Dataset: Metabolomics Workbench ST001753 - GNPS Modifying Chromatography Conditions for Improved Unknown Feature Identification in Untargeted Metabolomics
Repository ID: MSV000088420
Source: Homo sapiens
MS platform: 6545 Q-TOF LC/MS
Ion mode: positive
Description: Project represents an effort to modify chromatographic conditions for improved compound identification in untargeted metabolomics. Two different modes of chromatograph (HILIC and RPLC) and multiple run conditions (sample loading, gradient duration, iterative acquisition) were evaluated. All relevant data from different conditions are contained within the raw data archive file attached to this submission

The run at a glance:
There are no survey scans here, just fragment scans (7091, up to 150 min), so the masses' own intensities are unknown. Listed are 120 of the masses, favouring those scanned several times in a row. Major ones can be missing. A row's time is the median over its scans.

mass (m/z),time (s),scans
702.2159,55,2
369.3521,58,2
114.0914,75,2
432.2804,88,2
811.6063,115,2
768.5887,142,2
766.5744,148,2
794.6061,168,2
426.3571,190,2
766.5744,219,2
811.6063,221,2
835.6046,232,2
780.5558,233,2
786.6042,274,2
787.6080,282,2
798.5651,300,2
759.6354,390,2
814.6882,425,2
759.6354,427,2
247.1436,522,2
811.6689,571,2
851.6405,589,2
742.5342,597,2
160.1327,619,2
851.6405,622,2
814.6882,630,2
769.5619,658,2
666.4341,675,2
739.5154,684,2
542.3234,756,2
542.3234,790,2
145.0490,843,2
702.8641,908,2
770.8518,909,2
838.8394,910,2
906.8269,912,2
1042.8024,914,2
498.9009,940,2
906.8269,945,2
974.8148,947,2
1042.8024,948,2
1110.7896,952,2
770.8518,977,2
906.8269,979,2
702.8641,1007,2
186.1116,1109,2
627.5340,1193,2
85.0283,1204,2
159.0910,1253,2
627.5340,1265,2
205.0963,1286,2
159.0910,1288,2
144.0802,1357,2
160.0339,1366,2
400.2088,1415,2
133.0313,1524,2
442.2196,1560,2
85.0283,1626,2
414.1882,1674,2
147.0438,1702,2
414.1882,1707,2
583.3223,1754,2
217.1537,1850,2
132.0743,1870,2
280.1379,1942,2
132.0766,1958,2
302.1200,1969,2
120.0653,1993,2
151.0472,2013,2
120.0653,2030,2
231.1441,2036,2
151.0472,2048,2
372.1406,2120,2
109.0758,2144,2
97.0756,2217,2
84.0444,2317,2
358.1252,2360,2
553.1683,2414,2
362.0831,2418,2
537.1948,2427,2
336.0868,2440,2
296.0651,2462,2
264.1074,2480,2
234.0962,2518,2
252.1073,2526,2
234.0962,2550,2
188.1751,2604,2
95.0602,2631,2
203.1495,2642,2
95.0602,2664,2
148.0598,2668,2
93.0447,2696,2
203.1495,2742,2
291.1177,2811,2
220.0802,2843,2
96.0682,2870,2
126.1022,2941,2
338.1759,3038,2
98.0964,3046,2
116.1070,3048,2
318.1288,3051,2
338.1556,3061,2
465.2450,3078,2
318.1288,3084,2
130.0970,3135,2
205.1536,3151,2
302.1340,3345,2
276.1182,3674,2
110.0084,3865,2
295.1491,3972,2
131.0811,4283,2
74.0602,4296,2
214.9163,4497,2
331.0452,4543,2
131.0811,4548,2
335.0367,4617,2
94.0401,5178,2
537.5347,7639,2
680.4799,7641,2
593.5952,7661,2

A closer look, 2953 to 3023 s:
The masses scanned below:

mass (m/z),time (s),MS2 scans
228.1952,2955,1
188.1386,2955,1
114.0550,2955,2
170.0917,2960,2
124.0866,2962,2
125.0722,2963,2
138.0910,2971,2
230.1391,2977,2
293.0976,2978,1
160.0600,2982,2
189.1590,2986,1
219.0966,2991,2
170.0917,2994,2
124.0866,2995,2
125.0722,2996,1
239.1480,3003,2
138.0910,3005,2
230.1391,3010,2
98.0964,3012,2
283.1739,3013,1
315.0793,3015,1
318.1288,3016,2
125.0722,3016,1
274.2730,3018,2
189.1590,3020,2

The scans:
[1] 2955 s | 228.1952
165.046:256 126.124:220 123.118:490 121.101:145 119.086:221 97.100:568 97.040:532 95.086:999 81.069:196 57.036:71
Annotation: Ion formula C13H26NO2+; adduct and structure open. (p = 0.94).
Assigned peaks: 123.118 C9H15+ (C4H11NO2 lost) | 121.101 C9H13+ | 119.086 C9H11+ | 95.086 C7H11+ (C6H15NO2 lost) | 81.069 C6H9+ (C7H17NO2 lost)

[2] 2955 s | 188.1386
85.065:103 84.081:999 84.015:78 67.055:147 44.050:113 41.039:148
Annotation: Ion C8H18N3O2+, likely [M+H]+ of C8H17N3O2; structure open. (p = 0.93). Likely class: Carboxylic acids and derivatives.
Assigned peaks: 85.065 C5H9O+ (C3H9N3O lost) | 84.081 C5H10N+ (C3H8N2O2 lost) | 67.055 C5H7+ (C3H11N3O2 lost) | 44.050 C2H6N+ (C6H12N2O2 lost) | 41.039 C3H5+ (C5H13N3O2 lost)

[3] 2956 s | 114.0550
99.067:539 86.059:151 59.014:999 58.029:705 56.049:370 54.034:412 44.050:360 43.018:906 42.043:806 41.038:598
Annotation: Ion C5H8NO2+, likely [M+H]+ of C5H7NO2; structure open. (p = 1.00).
Assigned peaks: 59.014 C2H3O2+ (C3H5N lost) | 58.029 C2H4NO+ (C3H4O lost) | 56.049 C3H6N+ (C2H2O2 lost) | 54.034 C3H4N+ (C2H4O2 lost) | 44.050 C2H6N+ (C3H2O2 lost) | 43.018 C2H3O+ (C3H5NO lost) | 41.038 C3H5+ (C2H3NO2 lost)
Structure candidates for C5H7NO2 [M+H]+, most likely first: 2-ethyl-1,3-oxazol-4-ol, CCc1nc(O)co1, p=10% | none of these, p=90%

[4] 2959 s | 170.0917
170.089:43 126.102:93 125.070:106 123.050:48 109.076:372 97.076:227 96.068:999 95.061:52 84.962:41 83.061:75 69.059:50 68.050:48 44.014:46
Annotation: [M+H]+, C7H11N3O2, Cn1cncc1CC(N)C(=O)O, 3-methylhistidine [level 2] Ambiguous: 1-Methyl-L-histidine (Cn1cnc(CC(N)C(=O)O)c1) fits too. Class: Organic acids and derivatives > Carboxylic acids and derivatives.
Assigned peaks: 126.102 C6H12N3+ (CO2 lost) | 125.070 C6H9N2O+ (CH3NO lost) | 109.076 C6H9N2+ (CH3NO2 lost) | 97.076 C5H9N2+ (C2H3NO2 lost) | 95.061 C5H7N2+ (C2H5NO2 lost) | 83.061 C4H7N2+ (C3H5NO2 lost) | 68.050 C4H6N+ (C3H6N2O2 lost)

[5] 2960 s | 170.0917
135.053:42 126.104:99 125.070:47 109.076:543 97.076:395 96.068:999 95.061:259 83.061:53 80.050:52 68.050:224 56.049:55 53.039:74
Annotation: [M+H]+, C7H11N3O2, Cn1cncc1CC(N)C(=O)O, 3-methylhistidine [level 2]. Compound class: Organic acids and derivatives > Carboxylic acids and derivatives.
Assigned peaks: 126.104 C6H12N3+ (CO2 lost) | 125.070 C6H9N2O+ (CH3NO lost) | 109.076 C6H9N2+ (CH3NO2 lost) | 97.076 C5H9N2+ (piece *Cc1cncn1C) | 95.061 C5H7N2+ (piece *Cc1cncn1C) | 83.061 C4H7N2+ (piece *c1cncn1C) | 68.050 C4H6N+ (C3H6N2O2 lost)

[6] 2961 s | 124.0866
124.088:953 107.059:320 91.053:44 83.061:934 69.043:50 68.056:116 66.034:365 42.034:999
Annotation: Ion formula C6H10N3+; adduct and structure open. Possibly formed in the source. (p = 1.00).
Assigned peaks: 124.088 precursor | 107.059 C6H7N2+ (NH3 lost) | 83.061 C4H7N2+ (C2H3N lost) | 66.034 C4H4N+ (C2H6N2 lost) | 42.034 C2H4N+ (C4H6N2 lost)

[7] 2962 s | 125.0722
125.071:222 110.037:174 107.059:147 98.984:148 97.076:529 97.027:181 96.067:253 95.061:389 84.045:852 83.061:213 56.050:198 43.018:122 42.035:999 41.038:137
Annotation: Ion formula C6H9N2O+; adduct and structure open. (p = 0.90).
Assigned peaks: 125.071 precursor | 97.076 C5H9N2+ (CO lost) | 95.061 C5H7N2+ (CH2O lost) | 84.045 C4H6NO+ (C2H3N lost) | 83.061 C4H7N2+ (C2H2O lost) | 56.050 C3H6N+ (C3H3NO lost) | 43.018 C2H3O+ (C4H6N2 lost) | 42.035 C2H4N+ (C4H5NO lost) | 41.038 C3H5+ (C3H4N2O lost)

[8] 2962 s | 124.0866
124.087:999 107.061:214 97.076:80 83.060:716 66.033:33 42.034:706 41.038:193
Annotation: Ion formula C6H10N3+; adduct and structure open. Possibly formed in the source. (p = 1.00).
Assigned peaks: 124.087 precursor | 107.061 C6H7N2+ (NH3 lost) | 97.076 C5H9N2+ (HCN lost) | 83.060 C4H7N2+ (C2H3N lost) | 66.033 C4H4N+ (C2H6N2 lost) | 42.034 C2H4N+ (C4H6N2 lost) | 41.038 C3H5+ (C3H5N3 lost)

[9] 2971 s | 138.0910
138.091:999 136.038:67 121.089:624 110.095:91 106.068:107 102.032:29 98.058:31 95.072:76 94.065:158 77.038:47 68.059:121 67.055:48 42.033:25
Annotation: Ion formula C8H12NO+; adduct and structure open. (p = 1.00).
Assigned peaks: 138.091 precursor | 121.089 C8H11N+• | 94.065 C6H8N+ (C2H4O lost) | 77.038 C6H5+ (C2H7NO lost) | 67.055 C5H7+ (C3H5NO lost) | 42.033 C2H4N+ (C6H8O lost)
Structure candidates, most likely first: 1-hydroxy-2,3,4-trimethylpyridin-1-ium, Cc1cc[n+](O)c(C)c1C as [M]+, p=14% | 1-hydroxy-2,3,6-trimethylpyridin-1-ium, Cc1ccc(C)[n+](O)c1C as [M]+, p=11% | 1-hydroxy-2,4,6-trimethylpyridin-1-ium, Cc1cc(C)[n+](O)c(C)c1 as [M]+, p=10% | 1-hydroxy-3,4,5-trimethylpyridin-1-ium, Cc1c[n+](O)cc(C)c1C as [M]+, p=9% | 2,4,5-trimethyl-1-oxidopyridin-1-ium, Cc1cc(C)[n+]([O-])cc1C as [M+H]+, p=4% | none of these, p=52%

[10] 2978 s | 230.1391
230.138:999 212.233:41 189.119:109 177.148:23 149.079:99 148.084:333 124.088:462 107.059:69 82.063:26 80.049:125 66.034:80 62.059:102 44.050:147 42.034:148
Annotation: Ion formula C12H16N5+; adduct and structure open. (p = 0.94). Likely class: Diazines.
Assigned peaks: 230.138 precursor | 124.088 C6H10N3+ (C6H6N2 lost) | 80.049 C5H6N+ (C7H10N4 lost) | 66.034 C4H4N+ (C8H12N4 lost) | 44.050 C2H6N+ (C10H10N4 lost) | 42.034 C2H4N+ (C10H12N4 lost)

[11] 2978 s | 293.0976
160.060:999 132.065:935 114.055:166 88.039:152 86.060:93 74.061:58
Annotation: C10H16N2O8, seen as [M+H]+. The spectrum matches EDTA, O=C(O)CN(CCN(CC(=O)O)CC(=O)O)CC(=O)O (MSI level 2). (Carboxylic acids and derivatives).
Assigned peaks: 160.060 C6H10NO4+ (piece *CCN(CC(=O)O)CC(=O)O) | 132.065 C5H10NO3+ (C5H7NO5 lost) | 114.055 C5H8NO2+ (C5H9NO6 lost) | 88.039 C3H6NO2+ | 86.060 C4H8NO+ | 74.061 C3H8NO+

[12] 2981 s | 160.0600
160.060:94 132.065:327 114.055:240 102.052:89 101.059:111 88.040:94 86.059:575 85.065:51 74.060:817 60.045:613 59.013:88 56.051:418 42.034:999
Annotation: Ion formula C6H10NO4+; adduct and structure open. (p = 0.99). Likely class: Carboxylic acids and derivatives.
Assigned peaks: 160.060 precursor | 132.065 C5H10NO3+ (CO lost) | 114.055 C5H8NO2+ (CH2O2 lost) | 101.059 C5H9O2+ (CHNO2 lost) | 88.040 C3H6NO2+ (C3H4O2 lost) | 86.059 C4H8NO+ (C2H2O3 lost) | 85.065 C5H9O+ (CHNO3 lost) | 74.060 C3H8NO+ (C3H2O3 lost) | 60.045 C2H6NO+ (C4H4O3 lost) | 59.013 C2H3O2+ (C4H7NO2 lost) | 56.051 C3H6N+ (C3H4O4 lost) | 42.034 C2H4N+ (C4H6O4 lost)

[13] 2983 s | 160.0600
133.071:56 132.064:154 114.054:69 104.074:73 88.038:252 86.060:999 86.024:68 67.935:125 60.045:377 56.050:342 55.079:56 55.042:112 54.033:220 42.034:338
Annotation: Ion C6H10NO4+, likely [M+H]+ of C6H9NO4; structure open. (p = 0.93). Likely class: Carboxylic acids and derivatives.
Assigned peaks: 114.054 C5H8NO2+ (CH2O2 lost) | 88.038 C3H6NO2+ (C3H4O2 lost) | 86.060 C4H8NO+ (C2H2O3 lost) | 86.024 C3H4NO2+ (C3H6O2 lost) | 60.045 C2H6NO+ (C4H4O3 lost) | 56.050 C3H6N+ (C3H4O4 lost) | 54.033 C3H4N+ (C3H6O4 lost) | 42.034 C2H4N+ (C4H6O4 lost)
Structure candidates, most likely first: 2-(2-oxomorpholin-4-yl)acetic acid, O=C(O)CN1CCOC(=O)C1 as [M+H]+, p=16% | N-(2-hydroxyethyl)iminodiacetic acid, O=C(O)CN(CCO)CC(=O)O as [M+H-H2O]+, p=16% | 4-(2-hydroxyethyl)morpholine-2,5-dione, O=C1CN(CCO)C(=O)CO1 as [M+H]+, p=7% | none of these, p=61%

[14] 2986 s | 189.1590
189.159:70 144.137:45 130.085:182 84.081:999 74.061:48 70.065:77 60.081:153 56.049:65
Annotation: Ion formula C9H21N2O2+; adduct and structure open. (p = 1.00). Likely class: Carboxylic acids and derivatives.
Assigned peaks: 189.159 precursor | 144.137 C8H18NO+ (CH3NO lost) | 84.081 C5H10N+ (C4H11NO2 lost) | 74.061 C3H8NO+ (C6H13NO lost) | 70.065 C4H8N+ (C5H13NO2 lost) | 60.081 C3H10N+ (C6H11NO2 lost) | 56.049 C3H6N+ (C6H15NO2 lost)

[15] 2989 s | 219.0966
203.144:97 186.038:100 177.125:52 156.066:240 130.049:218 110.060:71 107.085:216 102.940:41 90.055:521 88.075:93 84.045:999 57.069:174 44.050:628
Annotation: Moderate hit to Gamma-Glutamylalanine, CC(NC(=O)CCC(N)C(=O)O)C(=O)O; C8H14N2O5 as [M+H]+. The formula is firmer than the structure. Compound class: Carboxylic acids and derivatives.
Assigned peaks: 156.066 C7H10NO3+ (CH5NO2 lost) | 130.049 C5H8NO3+ (C3H7NO2 lost) | 110.060 C6H8NO+ (C2H7NO4 lost) | 90.055 C3H8NO2+ (C5H7NO3 lost) | 84.045 C4H6NO+ (C4H9NO4 lost) | 44.050 C2H6N+ (C6H9NO5 lost)

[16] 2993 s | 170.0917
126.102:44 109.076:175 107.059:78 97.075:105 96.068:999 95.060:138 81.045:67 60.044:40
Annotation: 3-methylhistidine, C7H11N3O2, [M+H]+, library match (level 2). SMILES c1ncn(C)c1CC(N)C(=O)O. Compound class: Carboxylic acids and derivatives.
Assigned peaks: 126.102 C6H12N3+ (CO2 lost) | 109.076 C6H9N2+ (CH3NO2 lost) | 95.060 C5H7N2+ (piece *Cc1cncn1C)

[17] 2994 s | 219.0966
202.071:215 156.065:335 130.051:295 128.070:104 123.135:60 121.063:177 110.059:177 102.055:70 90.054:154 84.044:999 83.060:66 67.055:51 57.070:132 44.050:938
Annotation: Level 3: C8H14N2O5 | [M+H]+ | Gamma-Glutamylalanine or isomer | CC(NC(=O)CCC(N)C(=O)O)C(=O)O. (Carboxylic acids and derivatives).
Assigned peaks: 202.071 C8H12NO5+ (NH3 lost) | 156.065 C7H10NO3+ (CH5NO2 lost) | 128.070 C6H10NO2+ (C2H5NO3 lost) | 110.059 C6H8NO+ (C2H7NO4 lost) | 102.055 C4H8NO2+ (C4H7NO3 lost) | 90.054 C3H8NO2+ (C5H7NO3 lost) | 84.044 C4H6NO+ (C4H9NO4 lost) | 44.050 C2H6N+ (C6H9NO5 lost)

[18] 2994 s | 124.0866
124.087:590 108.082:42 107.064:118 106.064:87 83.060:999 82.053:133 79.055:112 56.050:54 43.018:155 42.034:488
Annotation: Ion formula C6H10N3+; adduct and structure open. Possibly formed in the source. (p = 1.00).
Assigned peaks: 124.087 precursor | 83.060 C4H7N2+ (C2H3N lost) | 56.050 C3H6N+ (C3H4N2 lost) | 42.034 C2H4N+ (C4H6N2 lost)

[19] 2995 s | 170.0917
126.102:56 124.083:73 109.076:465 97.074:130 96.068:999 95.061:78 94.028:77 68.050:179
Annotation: Ion C7H12N3O2+, likely [M+H]+ of C7H11N3O2; structure open. (p = 0.96). Likely class: Carboxylic acids and derivatives.
Assigned peaks: 126.102 C6H12N3+ (CO2 lost) | 109.076 C6H9N2+ (CH3NO2 lost) | 95.061 C5H7N2+ (C2H5NO2 lost) | 94.028 C5H4NO+ (C2H8N2O lost) | 68.050 C4H6N+ (C3H6N2O2 lost)
Structure candidates for C7H11N3O2 [M+H]+, most likely first: 3-methylhistidine, Cn1cncc1CC(N)C(=O)O, p=28% | 1-Methyl-L-histidine, Cn1cnc(CC(N)C(=O)O)c1, p=19% | none of these, p=53%

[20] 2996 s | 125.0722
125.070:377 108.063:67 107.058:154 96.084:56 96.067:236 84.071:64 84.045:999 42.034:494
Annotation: Ion formula C6H9N2O+; adduct and structure open. (p = 0.91).
Assigned peaks: 125.070 precursor | 84.045 C4H6NO+ (C2H3N lost) | 42.034 C2H4N+ (C4H5NO lost)

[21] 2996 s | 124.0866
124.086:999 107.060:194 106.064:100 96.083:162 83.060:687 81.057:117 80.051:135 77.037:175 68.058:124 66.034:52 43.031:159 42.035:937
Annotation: Ion formula C6H10N3+; adduct and structure open. (p = 1.00).
Assigned peaks: 124.086 precursor | 107.060 C6H7N2+ (NH3 lost) | 83.060 C4H7N2+ (C2H3N lost) | 80.051 C5H6N+ (CH4N2 lost) | 66.034 C4H4N+ (C2H6N2 lost) | 42.035 C2H4N+ (C4H6N2 lost)

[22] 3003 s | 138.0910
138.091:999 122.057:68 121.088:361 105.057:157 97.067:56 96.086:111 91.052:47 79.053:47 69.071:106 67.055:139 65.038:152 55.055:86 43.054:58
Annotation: Ion formula C8H12NO+; adduct and structure open. (p = 0.99).
Assigned peaks: 138.091 precursor | 121.088 C8H11N+• | 105.057 C7H7N+• | 69.071 C5H9+ (C3H3NO lost) | 67.055 C5H7+ (C3H5NO lost) | 65.038 C5H5+ (C3H7NO lost) | 55.055 C4H7+ (C4H5NO lost) | 43.054 C3H7+ (C5H5NO lost)
Structure candidates for C8H12NO [M]+, most likely first: 1-hydroxy-2,4,6-trimethylpyridin-1-ium, Cc1cc(C)[n+](O)c(C)c1, p=16% | 1-hydroxy-2,3,6-trimethylpyridin-1-ium, Cc1ccc(C)[n+](O)c1C, p=13% | none of these, p=71%

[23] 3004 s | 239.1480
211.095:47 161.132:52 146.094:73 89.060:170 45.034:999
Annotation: Ion C10H23O6+, likely [M+H]+ of C10H22O6; structure open. (p = 0.96).
Assigned peaks: 89.060 C4H9O2+ (C6H14O4 lost) | 45.034 C2H5O+ (C8H18O5 lost)
Structure candidates for C10H22O6 [M+H]+, most likely first: pentaethylene glycol, OCCOCCOCCOCCOCCO, p=50% | none of these, p=50%

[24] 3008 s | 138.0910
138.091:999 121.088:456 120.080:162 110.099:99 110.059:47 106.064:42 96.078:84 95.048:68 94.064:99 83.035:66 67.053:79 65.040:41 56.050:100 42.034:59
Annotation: Ion formula C8H12NO+; adduct and structure open. (p = 1.00).
Assigned peaks: 138.091 precursor | 121.088 C8H11N+• | 120.080 C8H10N+ (H2O lost) | 110.059 C6H8NO+ (C2H4 lost) | 106.064 C7H8N+ (CH4O lost) | 95.048 C6H7O+ (C2H5N lost) | 94.064 C6H8N+ (C2H4O lost) | 67.053 C5H7+ (C3H5NO lost) | 56.050 C3H6N+ (C5H6O lost) | 42.034 C2H4N+ (C6H8O lost)
Structure candidates, most likely first: 2,4,6-Trimethylpyridine 1-oxide, Cc1cc(C)[n+]([O-])c(C)c1 as [M+H]+, p=4% | 1-hydroxy-2,4,5-trimethylpyridin-1-ium, Cc1cc(C)[n+](O)cc1C as [M]+, p=4% | 1-hydroxy-2,3,6-trimethylpyridin-1-ium, Cc1ccc(C)[n+](O)c1C as [M]+, p=4% | none of these, p=88%

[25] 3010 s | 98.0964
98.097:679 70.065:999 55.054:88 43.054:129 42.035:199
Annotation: Ion formula C6H12N+; adduct and structure open. (p = 0.98).
Assigned peaks: 98.097 precursor | 70.065 C4H8N+ (C2H4 lost) | 55.054 C4H7+ (C2H5N lost) | 43.054 C3H7+ (C3H5N lost)

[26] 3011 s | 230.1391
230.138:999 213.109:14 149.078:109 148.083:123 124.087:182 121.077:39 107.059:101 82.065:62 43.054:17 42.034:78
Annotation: Ion formula C12H16N5+; adduct and structure open. (p = 1.00). Likely class: Diazines.
Assigned peaks: 230.138 precursor | 124.087 C6H10N3+ (C6H6N2 lost) | 121.077 C7H9N2+ (C5H7N3 lost) | 82.065 C5H8N+ (C7H8N4 lost) | 43.054 C3H7+ (C9H9N5 lost) | 42.034 C2H4N+ (C10H12N4 lost)

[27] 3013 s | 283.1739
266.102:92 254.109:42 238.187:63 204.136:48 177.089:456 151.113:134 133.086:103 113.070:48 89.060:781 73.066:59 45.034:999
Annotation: Hexaethylene glycol, OCCOCCOCCOCCOCCOCCO; C12H26O7, [M+H]+. No standard was run. (p = 0.94). Likely class: Organooxygen compounds.
Assigned peaks: 151.113 C10H15O+ | 133.086 C6H13O3+ (piece *CCOCCOCCO) | 89.060 C4H9O2+ (piece *CCOCCO) | 73.066 C4H9O+ | 45.034 C2H5O+
Structure candidates for C12H26O7 [M+H]+, most likely first: Hexaethylene glycol, OCCOCCOCCOCCOCCOCCO, p=94% | none of these, p=6%

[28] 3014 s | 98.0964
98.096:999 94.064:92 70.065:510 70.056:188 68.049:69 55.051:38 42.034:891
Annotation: Ion formula C6H12N+; adduct and structure open. (p = 1.00).
Assigned peaks: 98.096 precursor | 70.065 C4H8N+ (C2H4 lost) | 68.049 C4H6N+ (C2H6 lost) | 42.034 C2H4N+ (C4H8 lost)
Structure candidates, most likely first: 1-methylpiperidin-3-ol, CN1CCCC(O)C1 as [M+H-H2O]+, p=10% | 1-methyl-1-azoniabicyclo[3.1.0]hexane, C[N+]12CCCC1C2 as [M]+, p=5% | 1-ethyl-3,4-dihydro-2H-pyrrol-1-ium, CC[N+]1=CCCC1 as [M]+, p=3% | none of these, p=82%

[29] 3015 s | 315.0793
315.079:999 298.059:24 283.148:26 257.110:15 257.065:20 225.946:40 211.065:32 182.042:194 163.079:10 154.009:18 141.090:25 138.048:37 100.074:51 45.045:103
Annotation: Tentatively EDTA, O=C(O)CN(CCN(CC(=O)O)CC(=O)O)CC(=O)O or a related isomer (C10H16N2O8, [M+Na]+). (p = 0.60). Likely class: Carboxylic acids and derivatives.
Assigned peaks: 315.079 precursor | 182.042 C6H9NNaO4+ (C4H7NO4 lost) | 100.074 C5H10NO+
Structure candidates for C10H16N2O8 [M+Na]+, most likely first: EDTA, O=C(O)CN(CCN(CC(=O)O)CC(=O)O)CC(=O)O, p=47% | EDDS, O=C(O)CC(NCCNC(CC(=O)O)C(=O)O)C(=O)O, p=3% | none of these, p=50%

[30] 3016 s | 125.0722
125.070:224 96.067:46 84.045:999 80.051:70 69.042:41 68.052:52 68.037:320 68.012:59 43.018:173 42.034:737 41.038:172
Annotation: Ion formula C6H9N2O+; adduct and structure open. (p = 0.91).
Assigned peaks: 125.070 precursor | 84.045 C4H6NO+ (C2H3N lost) | 68.012 C3H2NO+ (C3H7N lost) | 43.018 C2H3O+ (C4H6N2 lost) | 42.034 C2H4N+ (C4H5NO lost) | 41.038 C3H5+ (C3H4N2O lost)

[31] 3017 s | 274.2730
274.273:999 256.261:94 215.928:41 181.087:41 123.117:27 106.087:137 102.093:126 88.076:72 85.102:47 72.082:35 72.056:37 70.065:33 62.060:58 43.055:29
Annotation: Ion formula C16H36NO2+; adduct and structure open. (p = 1.00). Likely class: Fatty Acyls.
Assigned peaks: 274.273 precursor | 256.261 C16H34NO+ (H2O lost) | 123.117 C9H15+ | 85.102 C6H13+ (C10H23NO2 lost)

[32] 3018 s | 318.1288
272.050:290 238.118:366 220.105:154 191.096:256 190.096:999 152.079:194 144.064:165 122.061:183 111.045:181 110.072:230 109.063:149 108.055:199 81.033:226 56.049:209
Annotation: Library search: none. Candidate ion formulas, none certain: C12H20N3O7+, score 0.19. Small ions: 122.061 C7H8NO+, 111.045 C6H7O2+, 56.049 C3H6N+.

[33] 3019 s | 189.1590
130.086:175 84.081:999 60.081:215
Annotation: Level 2: Nepsilon,nepsilon,nepsilon-trimethyllysine | C9H20N2O2 | [M+H]+ | NC(CCCC[N+](C)(C)C)C(=O)[O-]. (Carboxylic acids and derivatives).
Assigned peaks: 130.086 C6H12NO2+ (C3H9N lost) | 84.081 C5H10N+ (C4H11NO2 lost) | 60.081 C3H10N+ protonated trimethylamine

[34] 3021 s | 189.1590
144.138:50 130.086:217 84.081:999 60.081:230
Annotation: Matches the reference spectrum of Nepsilon,nepsilon,nepsilon-trimethyllysine. Formula C9H20N2O2, ion [M+H]+, structure NC(CCCC[N+](C)(C)C)C(=O)[O-]. Belongs to Organic acids and derivatives / Carboxylic acids and derivatives.
Assigned peaks: 144.138 C8H18NO+ (CH3NO lost) | 130.086 C6H12NO2+ (C3H9N lost) | 84.081 C5H10N+ (C4H11NO2 lost) | 60.081 C3H10N+ protonated trimethylamine

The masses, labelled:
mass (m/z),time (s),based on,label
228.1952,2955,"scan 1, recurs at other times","C13H26NO2+ (perhaps background, or a peak's tail)"
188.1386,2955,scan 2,probably C8H17N3O2 [M+H]+
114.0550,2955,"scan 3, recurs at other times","probably C5H7NO2 [M+H]+ (perhaps background, or a peak's tail)"
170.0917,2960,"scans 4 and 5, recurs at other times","putatively 3-methylhistidine or an isomer, C7H11N3O2 [M+H]+ (perhaps background, or a peak's tail)"
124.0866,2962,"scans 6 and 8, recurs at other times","C6H10N3+ (perhaps background, or a peak's tail)"
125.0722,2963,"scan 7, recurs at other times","C6H9N2O+ (perhaps background, or a peak's tail)"
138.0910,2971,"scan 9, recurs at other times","C8H12NO+ (perhaps background, or a peak's tail)"
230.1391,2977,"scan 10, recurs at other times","C12H16N5+ (perhaps background, or a peak's tail)"
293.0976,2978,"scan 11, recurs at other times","putatively EDTA, C10H16N2O8 [M+H]+, usually a lab contaminant (perhaps background, or a peak's tail)"
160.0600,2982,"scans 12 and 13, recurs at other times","probably C6H9NO4 [M+H]+ (perhaps background, or a peak's tail)"
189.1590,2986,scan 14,C9H21N2O2+
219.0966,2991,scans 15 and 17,"tentatively Gamma-Glutamylalanine or an isomer, C8H14N2O5 [M+H]+"
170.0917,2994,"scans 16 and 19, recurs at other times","putatively 3-methylhistidine, C7H11N3O2 [M+H]+ (perhaps background, or a peak's tail)"
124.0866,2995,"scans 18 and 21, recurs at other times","C6H10N3+ (perhaps background, or a peak's tail)"
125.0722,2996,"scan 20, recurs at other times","C6H9N2O+ (perhaps background, or a peak's tail)"
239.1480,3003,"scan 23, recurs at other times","probably C10H22O6 [M+H]+ (perhaps background, or a peak's tail)"
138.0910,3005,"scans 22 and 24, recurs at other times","C8H12NO+ (perhaps background, or a peak's tail)"
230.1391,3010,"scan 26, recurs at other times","C12H16N5+ (perhaps background, or a peak's tail)"
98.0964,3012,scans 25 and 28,C6H12N+
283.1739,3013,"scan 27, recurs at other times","Hexaethylene glycol, C12H26O7 [M+H]+, usually a lab contaminant (perhaps background, or a peak's tail)"
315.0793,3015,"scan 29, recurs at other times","tentatively EDTA or an isomer, C10H16N2O8 [M+Na]+, usually a lab contaminant (perhaps background, or a peak's tail)"
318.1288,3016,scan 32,unlabelled
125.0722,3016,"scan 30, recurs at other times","C6H9N2O+ (perhaps background, or a peak's tail)"
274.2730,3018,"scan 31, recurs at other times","C16H36NO2+ (perhaps background, or a peak's tail)"
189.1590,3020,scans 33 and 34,"putatively Nepsilon,nepsilon,nepsilon-trimethyllysine, C9H20N2O2 [M+H]+"